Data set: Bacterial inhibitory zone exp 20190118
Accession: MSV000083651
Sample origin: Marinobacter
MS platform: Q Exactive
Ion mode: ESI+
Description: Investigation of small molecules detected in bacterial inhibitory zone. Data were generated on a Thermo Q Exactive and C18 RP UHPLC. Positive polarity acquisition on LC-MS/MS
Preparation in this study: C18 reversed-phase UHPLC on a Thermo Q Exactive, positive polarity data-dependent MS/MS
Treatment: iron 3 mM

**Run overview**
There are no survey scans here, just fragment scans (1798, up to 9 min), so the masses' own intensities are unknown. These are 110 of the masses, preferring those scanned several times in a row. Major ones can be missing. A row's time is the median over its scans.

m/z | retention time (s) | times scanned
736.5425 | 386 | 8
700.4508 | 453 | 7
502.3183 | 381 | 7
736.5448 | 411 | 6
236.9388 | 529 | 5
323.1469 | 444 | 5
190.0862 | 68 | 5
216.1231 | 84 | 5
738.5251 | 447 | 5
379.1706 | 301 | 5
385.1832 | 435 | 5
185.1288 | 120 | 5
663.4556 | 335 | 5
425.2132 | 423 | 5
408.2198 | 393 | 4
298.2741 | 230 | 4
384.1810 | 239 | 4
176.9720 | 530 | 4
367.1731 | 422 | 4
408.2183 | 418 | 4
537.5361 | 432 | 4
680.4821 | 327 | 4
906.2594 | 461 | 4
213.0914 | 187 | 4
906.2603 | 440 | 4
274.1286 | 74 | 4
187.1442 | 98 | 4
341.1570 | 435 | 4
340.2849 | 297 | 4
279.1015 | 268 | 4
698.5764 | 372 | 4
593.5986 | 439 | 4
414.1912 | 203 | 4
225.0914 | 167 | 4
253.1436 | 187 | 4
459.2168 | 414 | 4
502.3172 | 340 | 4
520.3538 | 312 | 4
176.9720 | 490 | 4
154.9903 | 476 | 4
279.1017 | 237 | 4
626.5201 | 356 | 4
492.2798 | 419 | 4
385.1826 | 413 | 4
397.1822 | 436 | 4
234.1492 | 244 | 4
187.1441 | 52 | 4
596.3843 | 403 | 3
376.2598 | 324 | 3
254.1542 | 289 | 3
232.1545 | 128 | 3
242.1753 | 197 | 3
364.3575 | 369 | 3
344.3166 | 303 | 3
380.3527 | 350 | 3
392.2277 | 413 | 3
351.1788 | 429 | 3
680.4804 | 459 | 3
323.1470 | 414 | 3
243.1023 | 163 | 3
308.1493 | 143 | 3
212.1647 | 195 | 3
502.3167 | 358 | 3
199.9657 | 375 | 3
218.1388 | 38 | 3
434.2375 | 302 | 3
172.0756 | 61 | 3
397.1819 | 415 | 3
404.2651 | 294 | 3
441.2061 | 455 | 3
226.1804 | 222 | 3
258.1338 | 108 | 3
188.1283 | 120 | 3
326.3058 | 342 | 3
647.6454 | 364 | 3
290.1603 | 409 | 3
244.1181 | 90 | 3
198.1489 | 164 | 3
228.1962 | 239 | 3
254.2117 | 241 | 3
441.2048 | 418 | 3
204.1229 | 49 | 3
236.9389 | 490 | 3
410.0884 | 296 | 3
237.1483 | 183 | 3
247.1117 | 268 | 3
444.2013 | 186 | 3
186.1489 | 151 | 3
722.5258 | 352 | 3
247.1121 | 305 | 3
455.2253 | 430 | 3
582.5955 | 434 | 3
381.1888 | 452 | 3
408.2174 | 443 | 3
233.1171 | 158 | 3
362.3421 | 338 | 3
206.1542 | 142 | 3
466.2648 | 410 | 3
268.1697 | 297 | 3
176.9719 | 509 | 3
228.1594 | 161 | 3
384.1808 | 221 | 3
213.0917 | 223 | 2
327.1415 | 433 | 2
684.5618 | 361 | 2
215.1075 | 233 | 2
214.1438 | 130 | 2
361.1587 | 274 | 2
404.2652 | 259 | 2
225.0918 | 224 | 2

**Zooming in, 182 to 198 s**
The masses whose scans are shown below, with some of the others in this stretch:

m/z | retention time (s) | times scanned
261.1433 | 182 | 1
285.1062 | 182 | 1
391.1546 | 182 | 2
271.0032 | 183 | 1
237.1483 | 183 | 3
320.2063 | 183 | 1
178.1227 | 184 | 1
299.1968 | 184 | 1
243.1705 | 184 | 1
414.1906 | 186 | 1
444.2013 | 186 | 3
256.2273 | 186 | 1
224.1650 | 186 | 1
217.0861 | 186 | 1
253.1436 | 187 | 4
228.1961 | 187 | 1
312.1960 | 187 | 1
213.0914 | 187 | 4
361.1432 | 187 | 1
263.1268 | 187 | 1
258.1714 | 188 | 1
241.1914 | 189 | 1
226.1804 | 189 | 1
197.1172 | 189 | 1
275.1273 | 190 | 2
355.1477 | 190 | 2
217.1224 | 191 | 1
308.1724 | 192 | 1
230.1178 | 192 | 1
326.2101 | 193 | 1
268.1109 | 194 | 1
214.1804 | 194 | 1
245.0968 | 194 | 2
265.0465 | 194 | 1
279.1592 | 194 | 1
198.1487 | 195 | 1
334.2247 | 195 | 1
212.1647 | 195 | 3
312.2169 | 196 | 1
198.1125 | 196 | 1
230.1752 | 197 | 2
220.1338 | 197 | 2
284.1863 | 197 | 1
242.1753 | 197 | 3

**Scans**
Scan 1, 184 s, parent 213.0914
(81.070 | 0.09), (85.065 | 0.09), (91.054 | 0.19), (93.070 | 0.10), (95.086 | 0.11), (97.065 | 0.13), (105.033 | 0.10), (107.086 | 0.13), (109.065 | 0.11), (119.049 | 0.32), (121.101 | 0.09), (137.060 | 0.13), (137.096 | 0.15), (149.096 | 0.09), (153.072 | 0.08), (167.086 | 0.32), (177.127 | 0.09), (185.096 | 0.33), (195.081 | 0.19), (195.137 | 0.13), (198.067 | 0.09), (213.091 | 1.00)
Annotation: The ion is C14H13O2+.
Assigned peaks:
81.070 C6H9+
91.054 C7H7+
93.070 C7H9+
97.065 C6H9O+
105.033 C7H5O+
109.065 C7H9O+
119.049 C8H7O+ (loss of C6H6O)
137.060 C8H9O2+ (loss of C6H4)
167.086 C13H11+ (loss of CH2O2)
185.096 C13H13O+ (loss of CO)
195.081 C14H11O+ (loss of H2O)
198.067 C13H10O2+•
213.091 C14H13O2+ (precursor)

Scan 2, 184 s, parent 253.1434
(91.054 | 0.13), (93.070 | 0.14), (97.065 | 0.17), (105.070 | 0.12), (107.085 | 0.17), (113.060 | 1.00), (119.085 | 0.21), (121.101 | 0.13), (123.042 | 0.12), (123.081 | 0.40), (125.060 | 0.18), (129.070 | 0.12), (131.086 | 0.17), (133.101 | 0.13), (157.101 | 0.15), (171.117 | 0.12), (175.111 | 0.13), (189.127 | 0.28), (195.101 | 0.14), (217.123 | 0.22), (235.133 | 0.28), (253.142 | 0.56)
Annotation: The ion is C14H21O4+.
Assigned peaks:
91.054 C7H7+
93.070 C7H9+
97.065 C6H9O+
105.070 C8H9+
107.085 C8H11+
113.060 C6H9O2+
119.085 C9H11+
121.101 C9H13+
125.060 C7H9O2+
129.070 C10H9+
131.086 C10H11+
133.101 C10H13+
157.101 C12H13+
171.117 C13H15+
175.111 C12H15O+ (loss of C2H6O3)
189.127 C13H17O+ (loss of CH2O2 + H2O)
195.101 C11H15O3+ (loss of C3H6O)
217.123 C14H17O2+ (loss of 2 H2O)
235.133 C14H19O3+ (loss of H2O)
253.142 C14H21O4+ (precursor)

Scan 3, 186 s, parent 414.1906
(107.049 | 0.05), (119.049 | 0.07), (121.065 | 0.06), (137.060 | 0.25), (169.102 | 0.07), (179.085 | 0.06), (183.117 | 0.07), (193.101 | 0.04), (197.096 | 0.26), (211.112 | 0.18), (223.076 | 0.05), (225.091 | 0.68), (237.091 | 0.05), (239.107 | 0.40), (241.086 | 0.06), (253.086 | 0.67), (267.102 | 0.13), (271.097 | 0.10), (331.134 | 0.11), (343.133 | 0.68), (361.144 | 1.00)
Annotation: Tentatively OCc1cc(CO)c(O)c(Cc2cc(Cc3cccc(CO)c3O)ccc2O)c1 or a related isomer (C23H24O6, [M+NH4]+). Class: Benzene and substituted derivatives.
Assigned peaks:
107.049 C7H7O+
119.049 C8H7O+
121.065 C8H9O+
137.060 C8H9O2+
169.102 C13H13+
179.085 C14H11+
183.117 C14H15+
193.101 C15H13+
197.096 C14H13O+
211.112 C15H15O+
223.076 C15H11O2+
225.091 C15H13O2+
237.091 C16H13O2+
239.107 C16H15O2+
241.086 C15H13O3+
253.086 C16H13O3+
267.102 C17H15O3+
271.097 C16H15O4+
331.134 C22H19O3+
343.133 C23H19O3+
361.144 C23H21O4+ (loss of 2 H2O + NH3)

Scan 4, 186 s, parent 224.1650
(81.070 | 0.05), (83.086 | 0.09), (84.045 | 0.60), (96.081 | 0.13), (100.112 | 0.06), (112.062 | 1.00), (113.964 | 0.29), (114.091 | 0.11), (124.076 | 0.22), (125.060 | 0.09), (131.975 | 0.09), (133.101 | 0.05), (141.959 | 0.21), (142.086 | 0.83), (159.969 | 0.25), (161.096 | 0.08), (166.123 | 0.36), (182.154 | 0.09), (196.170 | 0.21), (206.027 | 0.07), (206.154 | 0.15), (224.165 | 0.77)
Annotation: Best ion formula, uncertain: C13H22NO2+. This ion alone may not settle the call.
Assigned peaks:
81.070 C6H9+
83.086 C6H11+
84.045 C4H6NO+
96.081 C6H10N+
100.112 C6H14N+
114.091 C6H12NO+
124.076 C7H10NO+
125.060 C7H9O2+ (loss of C6H13N)
133.101 C10H13+ (loss of C3H9NO2)
142.086 C7H12NO2+ (loss of C6H10)
161.096 C11H13O+
166.123 C10H16NO+ (loss of C3H6O)
182.154 C11H20NO+ (loss of C2H2O)
196.170 C12H22NO+ (loss of CO)
206.154 C13H20NO+ (loss of H2O)
224.165 C13H22NO2+ (precursor)

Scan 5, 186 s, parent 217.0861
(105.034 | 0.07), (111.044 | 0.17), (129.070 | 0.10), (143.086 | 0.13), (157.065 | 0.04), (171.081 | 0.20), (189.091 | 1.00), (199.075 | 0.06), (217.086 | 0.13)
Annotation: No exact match. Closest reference: Caffeic acid, O=C(O)C=Cc1ccc(O)c(O)c1 ([M+H-H2O]+ 163.0390), shifted by +54.0470 (+C4H6). That gives C13H13O3+. The link is tentative.
Assigned peaks:
143.086 C11H11+ (loss of C2H2O3)
171.081 C12H11O+ (loss of CH2O2)
189.091 C12H13O2+ (loss of CO)
199.075 C13H11O2+ (loss of H2O)
217.086 C13H13O3+ (precursor)

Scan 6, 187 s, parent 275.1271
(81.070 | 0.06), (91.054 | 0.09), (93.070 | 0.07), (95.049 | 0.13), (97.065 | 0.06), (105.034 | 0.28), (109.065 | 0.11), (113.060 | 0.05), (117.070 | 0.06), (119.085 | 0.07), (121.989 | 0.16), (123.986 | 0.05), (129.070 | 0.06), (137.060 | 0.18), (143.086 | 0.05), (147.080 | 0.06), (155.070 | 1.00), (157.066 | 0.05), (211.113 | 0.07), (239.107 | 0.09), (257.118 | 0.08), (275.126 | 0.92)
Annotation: Best ion formula, uncertain: C16H19O4+.
Assigned peaks:
81.070 C6H9+
91.054 C7H7+
93.070 C7H9+
95.049 C6H7O+
97.065 C6H9O+
105.034 C7H5O+
109.065 C7H9O+
113.060 C6H9O2+
117.070 C9H9+
119.085 C9H11+
129.070 C10H9+
137.060 C8H9O2+
143.086 C11H11+
147.080 C10H11O+
155.070 C8H11O3+
157.066 C11H9O+
211.113 C15H15O+ (loss of CH2O2 + H2O)
239.107 C16H15O2+ (loss of 2 H2O)
257.118 C16H17O3+ (loss of H2O)
275.126 C16H19O4+ (precursor)

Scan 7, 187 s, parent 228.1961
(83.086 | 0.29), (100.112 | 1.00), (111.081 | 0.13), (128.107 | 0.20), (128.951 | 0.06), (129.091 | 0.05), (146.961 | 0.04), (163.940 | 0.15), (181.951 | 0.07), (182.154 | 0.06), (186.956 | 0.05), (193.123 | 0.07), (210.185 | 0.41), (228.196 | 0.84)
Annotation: Likely formula C13H25NO2 ([M+H]+, ion C13H26NO2+).
Assigned peaks:
83.086 C6H11+
100.112 C6H14N+
111.081 C7H11O+
128.107 C7H14NO+
129.091 C7H13O2+ (loss of C6H13N)
182.154 C11H20NO+ (loss of C2H6O)
210.185 C13H24NO+ (loss of H2O)
228.196 C13H26NO2+ (precursor)

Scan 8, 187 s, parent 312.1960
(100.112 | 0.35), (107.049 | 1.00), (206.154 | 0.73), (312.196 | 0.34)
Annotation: Likely formula C20H25NO2 ([M+H]+, ion C20H26NO2+).
Assigned peaks:
100.112 C6H14N+
107.049 C7H7O+
206.154 C13H20NO+
312.196 C20H26NO2+ (precursor)

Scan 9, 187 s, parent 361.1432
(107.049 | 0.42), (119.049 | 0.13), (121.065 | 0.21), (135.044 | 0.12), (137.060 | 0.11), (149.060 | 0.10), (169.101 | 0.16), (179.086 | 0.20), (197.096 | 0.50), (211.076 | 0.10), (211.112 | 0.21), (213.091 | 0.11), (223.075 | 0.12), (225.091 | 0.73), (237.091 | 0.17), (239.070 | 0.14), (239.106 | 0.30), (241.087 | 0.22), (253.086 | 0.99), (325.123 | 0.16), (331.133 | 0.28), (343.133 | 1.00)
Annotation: Appears at about the same time as scan 3, and together they fit one molecule, C23H24O6, as [M+NH4]+ there and [M+H-2H2O]+ here. So this ion is probably C23H21O4+.
Assigned peaks:
107.049 C7H7O+
119.049 C8H7O+
121.065 C8H9O+
135.044 C8H7O2+
137.060 C8H9O2+
149.060 C9H9O2+
169.101 C13H13+
179.086 C14H11+
197.096 C14H13O+
211.076 C14H11O2+
211.112 C15H15O+
213.091 C14H13O2+
223.075 C15H11O2+
225.091 C15H13O2+
237.091 C16H13O2+
239.070 C15H11O3+
239.106 C16H15O2+
241.087 C15H13O3+
253.086 C16H13O3+
325.123 C23H17O2+ (loss of 2 H2O)
331.133 C22H19O3+ (loss of CH2O)
343.133 C23H19O3+ (loss of H2O)

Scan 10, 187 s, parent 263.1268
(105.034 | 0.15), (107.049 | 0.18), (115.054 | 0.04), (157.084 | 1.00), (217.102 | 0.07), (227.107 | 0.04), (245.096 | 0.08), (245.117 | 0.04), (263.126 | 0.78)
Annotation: Best ion formula, uncertain: C13H20NaO4+.
Assigned peaks:
105.034 C7H5O+
107.049 C7H7O+
115.054 C9H7+
157.084 C6H14NaO3+
263.126 C13H20NaO4+ (precursor)

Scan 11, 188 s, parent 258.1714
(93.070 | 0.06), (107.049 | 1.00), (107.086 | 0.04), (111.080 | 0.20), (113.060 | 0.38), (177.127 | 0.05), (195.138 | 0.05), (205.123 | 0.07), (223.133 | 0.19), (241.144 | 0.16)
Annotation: Likely formula C13H20O4 ([M+NH4]+, ion C13H24NO4+).
Assigned peaks:
93.070 C7H9+
107.049 C7H7O+
107.086 C8H11+
111.080 C7H11O+
113.060 C6H9O2+
177.127 C12H17O+
195.138 C12H19O2+ (loss of CH5NO2)
205.123 C13H17O2+ (loss of 2 H2O + NH3)
223.133 C13H19O3+ (loss of H2O + NH3)
241.144 C13H21O4+ (loss of NH3)

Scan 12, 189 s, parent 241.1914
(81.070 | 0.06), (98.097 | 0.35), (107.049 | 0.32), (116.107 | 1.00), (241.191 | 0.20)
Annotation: The ion is C13H25N2O2+. Class: Organooxygen compounds.
Assigned peaks:
81.070 C6H9+
98.097 C6H12N+
107.049 C7H7O+
116.107 C6H14NO+
241.191 C13H25N2O2+ (precursor)

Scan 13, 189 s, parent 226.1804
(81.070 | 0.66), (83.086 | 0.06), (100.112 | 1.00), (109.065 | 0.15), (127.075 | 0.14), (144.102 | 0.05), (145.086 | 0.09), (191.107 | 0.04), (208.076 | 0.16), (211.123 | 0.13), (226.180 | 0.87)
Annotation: Likely formula C13H23NO2 ([M+H]+, ion C13H24NO2+).
Assigned peaks:
81.070 C6H9+
83.086 C6H11+
100.112 C6H14N+
109.065 C7H9O+
127.075 C7H11O2+ (loss of C6H13N)
144.102 C7H14NO2+ (loss of C6H10)
226.180 C13H24NO2+ (precursor)

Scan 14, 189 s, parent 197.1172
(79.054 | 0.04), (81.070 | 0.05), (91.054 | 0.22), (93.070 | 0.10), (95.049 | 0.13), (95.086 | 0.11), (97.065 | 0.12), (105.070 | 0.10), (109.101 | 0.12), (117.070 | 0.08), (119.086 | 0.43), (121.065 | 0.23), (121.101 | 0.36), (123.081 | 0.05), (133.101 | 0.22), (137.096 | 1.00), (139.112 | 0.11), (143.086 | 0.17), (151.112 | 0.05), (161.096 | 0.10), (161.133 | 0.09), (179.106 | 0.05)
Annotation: The ion is C11H17O3+.
Assigned peaks:
79.054 C6H7+
81.070 C6H9+
91.054 C7H7+
93.070 C7H9+
95.049 C6H7O+
95.086 C7H11+
97.065 C6H9O+
105.070 C8H9+ (loss of C3H8O3)
109.101 C8H13+ (loss of C3H4O3)
117.070 C9H9+
119.086 C9H11+ (loss of C2H6O3)
121.065 C8H9O+ (loss of C3H8O2)
121.101 C9H13+ (loss of C2H4O3)
133.101 C10H13+ (loss of CH2O2 + H2O)
137.096 C9H13O+ (loss of C2H4O2)
139.112 C9H15O+ (loss of C2H2O2)
143.086 C11H11+ (loss of 3 H2O)
151.112 C10H15O+ (loss of CH2O2)
161.096 C11H13O+ (loss of 2 H2O)
179.106 C11H15O2+ (loss of H2O)

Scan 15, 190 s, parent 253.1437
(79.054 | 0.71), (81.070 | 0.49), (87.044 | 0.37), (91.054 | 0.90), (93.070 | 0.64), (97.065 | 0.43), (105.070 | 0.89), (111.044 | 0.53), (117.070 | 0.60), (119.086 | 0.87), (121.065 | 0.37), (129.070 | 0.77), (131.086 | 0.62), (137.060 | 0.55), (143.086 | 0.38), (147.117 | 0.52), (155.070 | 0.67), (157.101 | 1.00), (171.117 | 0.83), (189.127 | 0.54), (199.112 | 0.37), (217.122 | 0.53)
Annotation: The ion is C14H21O4+.
Assigned peaks:
79.054 C6H7+
81.070 C6H9+
87.044 C4H7O2+
91.054 C7H7+
93.070 C7H9+
97.065 C6H9O+
105.070 C8H9+
111.044 C6H7O2+
117.070 C9H9+
119.086 C9H11+
121.065 C8H9O+
129.070 C10H9+
131.086 C10H11+
137.060 C8H9O2+
143.086 C11H11+
147.117 C11H15+
155.070 C8H11O3+ (loss of C6H10O)
157.101 C12H13+
171.117 C13H15+
189.127 C13H17O+ (loss of CH2O2 + H2O)
199.112 C14H15O+ (loss of 3 H2O)
217.122 C14H17O2+ (loss of 2 H2O)

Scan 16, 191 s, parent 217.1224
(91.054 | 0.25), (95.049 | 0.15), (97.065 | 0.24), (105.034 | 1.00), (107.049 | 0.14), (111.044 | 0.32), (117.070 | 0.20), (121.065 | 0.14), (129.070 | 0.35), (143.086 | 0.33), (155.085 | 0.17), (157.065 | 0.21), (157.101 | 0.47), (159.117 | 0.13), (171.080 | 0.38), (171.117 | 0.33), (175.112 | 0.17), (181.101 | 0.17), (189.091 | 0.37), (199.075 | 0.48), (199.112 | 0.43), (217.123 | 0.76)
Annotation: The ion is C14H17O2+.
Assigned peaks:
91.054 C7H7+
95.049 C6H7O+
97.065 C6H9O+
105.034 C7H5O+
107.049 C7H7O+
111.044 C6H7O2+
117.070 C9H9+
121.065 C8H9O+ (loss of C6H8O)
129.070 C10H9+ (loss of C4H8O2)
143.086 C11H11+ (loss of C3H6O2)
155.085 C12H11+ (loss of C2H6O2)
157.065 C11H9O+ (loss of C3H8O)
157.101 C12H13+ (loss of C2H4O2)
159.117 C12H15+ (loss of C2H2O2)
171.080 C12H11O+ (loss of C2H6O)
171.117 C13H15+ (loss of CH2O2)
175.112 C12H15O+ (loss of C2H2O)
181.101 C14H13+ (loss of 2 H2O)
189.091 C12H13O2+ (loss of C2H4)
199.112 C14H15O+ (loss of H2O)
217.123 C14H17O2+ (precursor)

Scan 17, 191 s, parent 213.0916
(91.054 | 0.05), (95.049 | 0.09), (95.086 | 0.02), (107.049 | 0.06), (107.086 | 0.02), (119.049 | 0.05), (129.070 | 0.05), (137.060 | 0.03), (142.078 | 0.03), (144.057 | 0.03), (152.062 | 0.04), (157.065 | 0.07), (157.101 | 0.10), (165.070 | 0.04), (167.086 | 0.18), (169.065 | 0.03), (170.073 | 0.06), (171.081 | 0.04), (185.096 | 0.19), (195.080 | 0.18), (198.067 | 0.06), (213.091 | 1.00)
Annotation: The ion is C14H13O2+.
Assigned peaks:
91.054 C7H7+
95.049 C6H7O+
107.049 C7H7O+
119.049 C8H7O+ (loss of C6H6O)
129.070 C10H9+ (loss of C4H4O2)
137.060 C8H9O2+ (loss of C6H4)
142.078 C11H10+•
144.057 C10H8O+•
152.062 C12H8+•
157.065 C11H9O+ (loss of C3H4O)
157.101 C12H13+ (loss of C2O2)
165.070 C13H9+ (loss of CH4O2)
167.086 C13H11+ (loss of CH2O2)
169.065 C12H9O+ (loss of C2H4O)
170.073 C12H10O+•
171.081 C12H11O+ (loss of C2H2O)
185.096 C13H13O+ (loss of CO)
195.080 C14H11O+ (loss of H2O)
198.067 C13H10O2+•
213.091 C14H13O2+ (precursor)

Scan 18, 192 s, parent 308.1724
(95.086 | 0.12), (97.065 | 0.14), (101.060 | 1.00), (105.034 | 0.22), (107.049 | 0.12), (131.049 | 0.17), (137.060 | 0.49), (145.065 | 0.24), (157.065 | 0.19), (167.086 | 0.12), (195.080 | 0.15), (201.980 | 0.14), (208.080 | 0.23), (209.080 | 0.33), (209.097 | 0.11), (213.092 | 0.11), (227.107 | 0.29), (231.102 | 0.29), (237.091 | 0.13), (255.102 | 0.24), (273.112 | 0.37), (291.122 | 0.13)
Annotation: Low-mass fragments fit 101.060 C5H9O2+, 95.086 C7H11+.

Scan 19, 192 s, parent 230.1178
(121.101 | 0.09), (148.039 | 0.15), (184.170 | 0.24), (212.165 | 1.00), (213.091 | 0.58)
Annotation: Best ion formula, uncertain: C14H16NO2+. This ion alone may not settle the call. Some main peaks are unassigned, so the spectrum may be mixed.

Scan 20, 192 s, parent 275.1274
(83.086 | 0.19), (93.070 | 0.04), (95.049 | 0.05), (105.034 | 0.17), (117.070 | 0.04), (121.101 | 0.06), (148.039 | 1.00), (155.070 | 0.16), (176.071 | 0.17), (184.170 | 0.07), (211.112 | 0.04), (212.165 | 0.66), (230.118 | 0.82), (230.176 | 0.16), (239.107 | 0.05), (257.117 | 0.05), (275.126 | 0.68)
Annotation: Low-mass fragments fit 155.070 C8H11O3+, 121.101 C9H13+, 83.086 C6H11+.

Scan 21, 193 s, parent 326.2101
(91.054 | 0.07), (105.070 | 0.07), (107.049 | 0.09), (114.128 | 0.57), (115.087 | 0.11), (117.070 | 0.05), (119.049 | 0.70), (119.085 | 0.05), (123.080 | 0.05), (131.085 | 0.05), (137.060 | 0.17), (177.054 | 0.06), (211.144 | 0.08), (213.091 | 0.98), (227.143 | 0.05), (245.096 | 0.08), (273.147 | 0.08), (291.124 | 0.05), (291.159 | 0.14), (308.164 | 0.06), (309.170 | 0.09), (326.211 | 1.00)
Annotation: Best ion formula, uncertain: C21H28NO2+.
Assigned peaks:
91.054 C7H7+
105.070 C8H9+
107.049 C7H7O+
114.128 C7H16N+
117.070 C9H9+
119.049 C8H7O+
119.085 C9H11+
131.085 C10H11+
137.060 C8H9O2+
213.091 C14H13O2+
227.143 C16H19O+ (loss of C5H9NO)
326.211 C21H28NO2+ (precursor)

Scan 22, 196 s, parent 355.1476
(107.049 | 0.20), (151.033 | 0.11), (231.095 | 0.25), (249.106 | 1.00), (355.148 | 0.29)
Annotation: Likely formula C20H22N2O2S ([M+H]+, ion C20H23N2O2S+).
Assigned peaks:
107.049 C7H7O+
151.033 C7H7N2S+
231.095 C13H15N2S+
249.106 C13H17N2OS+
355.148 C20H23N2O2S+ (precursor)

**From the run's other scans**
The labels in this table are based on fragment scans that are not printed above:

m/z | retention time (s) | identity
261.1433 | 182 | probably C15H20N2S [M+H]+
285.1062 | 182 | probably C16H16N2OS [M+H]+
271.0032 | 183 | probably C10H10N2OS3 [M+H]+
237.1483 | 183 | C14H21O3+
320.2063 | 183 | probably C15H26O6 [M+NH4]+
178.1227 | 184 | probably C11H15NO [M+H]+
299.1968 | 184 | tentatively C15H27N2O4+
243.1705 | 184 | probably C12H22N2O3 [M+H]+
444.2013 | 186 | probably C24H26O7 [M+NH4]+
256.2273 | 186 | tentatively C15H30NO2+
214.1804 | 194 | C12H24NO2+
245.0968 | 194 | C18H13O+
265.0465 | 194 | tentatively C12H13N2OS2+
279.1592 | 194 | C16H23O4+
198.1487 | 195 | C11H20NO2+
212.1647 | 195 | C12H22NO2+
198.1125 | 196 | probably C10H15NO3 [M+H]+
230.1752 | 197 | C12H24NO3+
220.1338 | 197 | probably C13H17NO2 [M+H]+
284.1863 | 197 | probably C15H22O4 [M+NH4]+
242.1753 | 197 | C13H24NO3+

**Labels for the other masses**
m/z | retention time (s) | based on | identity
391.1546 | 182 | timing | probably [M+H-2H2O]+ of the molecule that gives 444.2013 (C24H26O7)
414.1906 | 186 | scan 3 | tentatively OCc1cc(CO)c(O)c(Cc2cc(Cc3cccc(CO)c3O)ccc2O)c1 or an isomer, C23H24O6 [M+NH4]+
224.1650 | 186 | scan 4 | tentatively C13H22NO2+
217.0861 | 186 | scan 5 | C13H13O3+
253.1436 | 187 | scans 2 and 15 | C14H21O4+
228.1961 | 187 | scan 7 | probably C13H25NO2 [M+H]+
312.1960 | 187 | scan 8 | probably C20H25NO2 [M+H]+
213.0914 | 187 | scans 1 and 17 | C14H13O2+
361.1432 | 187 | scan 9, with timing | probably [M+H-2H2O]+ of the molecule that gives 414.1906 (C23H24O6)
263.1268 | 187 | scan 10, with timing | probably [M+Na]+ of the molecule that gives 258.1714 (C13H20O4)
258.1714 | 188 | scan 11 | probably C13H20O4 [M+NH4]+
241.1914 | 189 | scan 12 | C13H25N2O2+
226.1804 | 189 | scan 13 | probably C13H23NO2 [M+H]+
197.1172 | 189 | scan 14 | C11H17O3+
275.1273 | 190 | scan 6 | tentatively C16H19O4+
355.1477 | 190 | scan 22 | probably C20H22N2O2S [M+H]+
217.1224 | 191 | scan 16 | C14H17O2+
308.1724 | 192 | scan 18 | no label
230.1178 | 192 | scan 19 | tentatively C14H16NO2+ (the spectrum may be mixed)
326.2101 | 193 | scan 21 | tentatively C21H28NO2+
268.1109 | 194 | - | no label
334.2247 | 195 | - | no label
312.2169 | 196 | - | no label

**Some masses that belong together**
- At 186 s, 2 masses probably come from one molecule, tentatively OCc1cc(CO)c(O)c(Cc2cc(Cc3cccc(CO)c3O)ccc2O)c1 or an isomer (C23H24O6): 414.1906 [M+NH4]+ and 361.1432 [M+H-2H2O]+.
- At 186 s, 2 masses probably come from one molecule, C24H26O7: 444.2013 [M+NH4]+ and 391.1546 [M+H-2H2O]+.
- At 188 s, 2 masses probably come from one molecule, C13H20O4: 258.1714 [M+NH4]+ and 263.1268 [M+Na]+.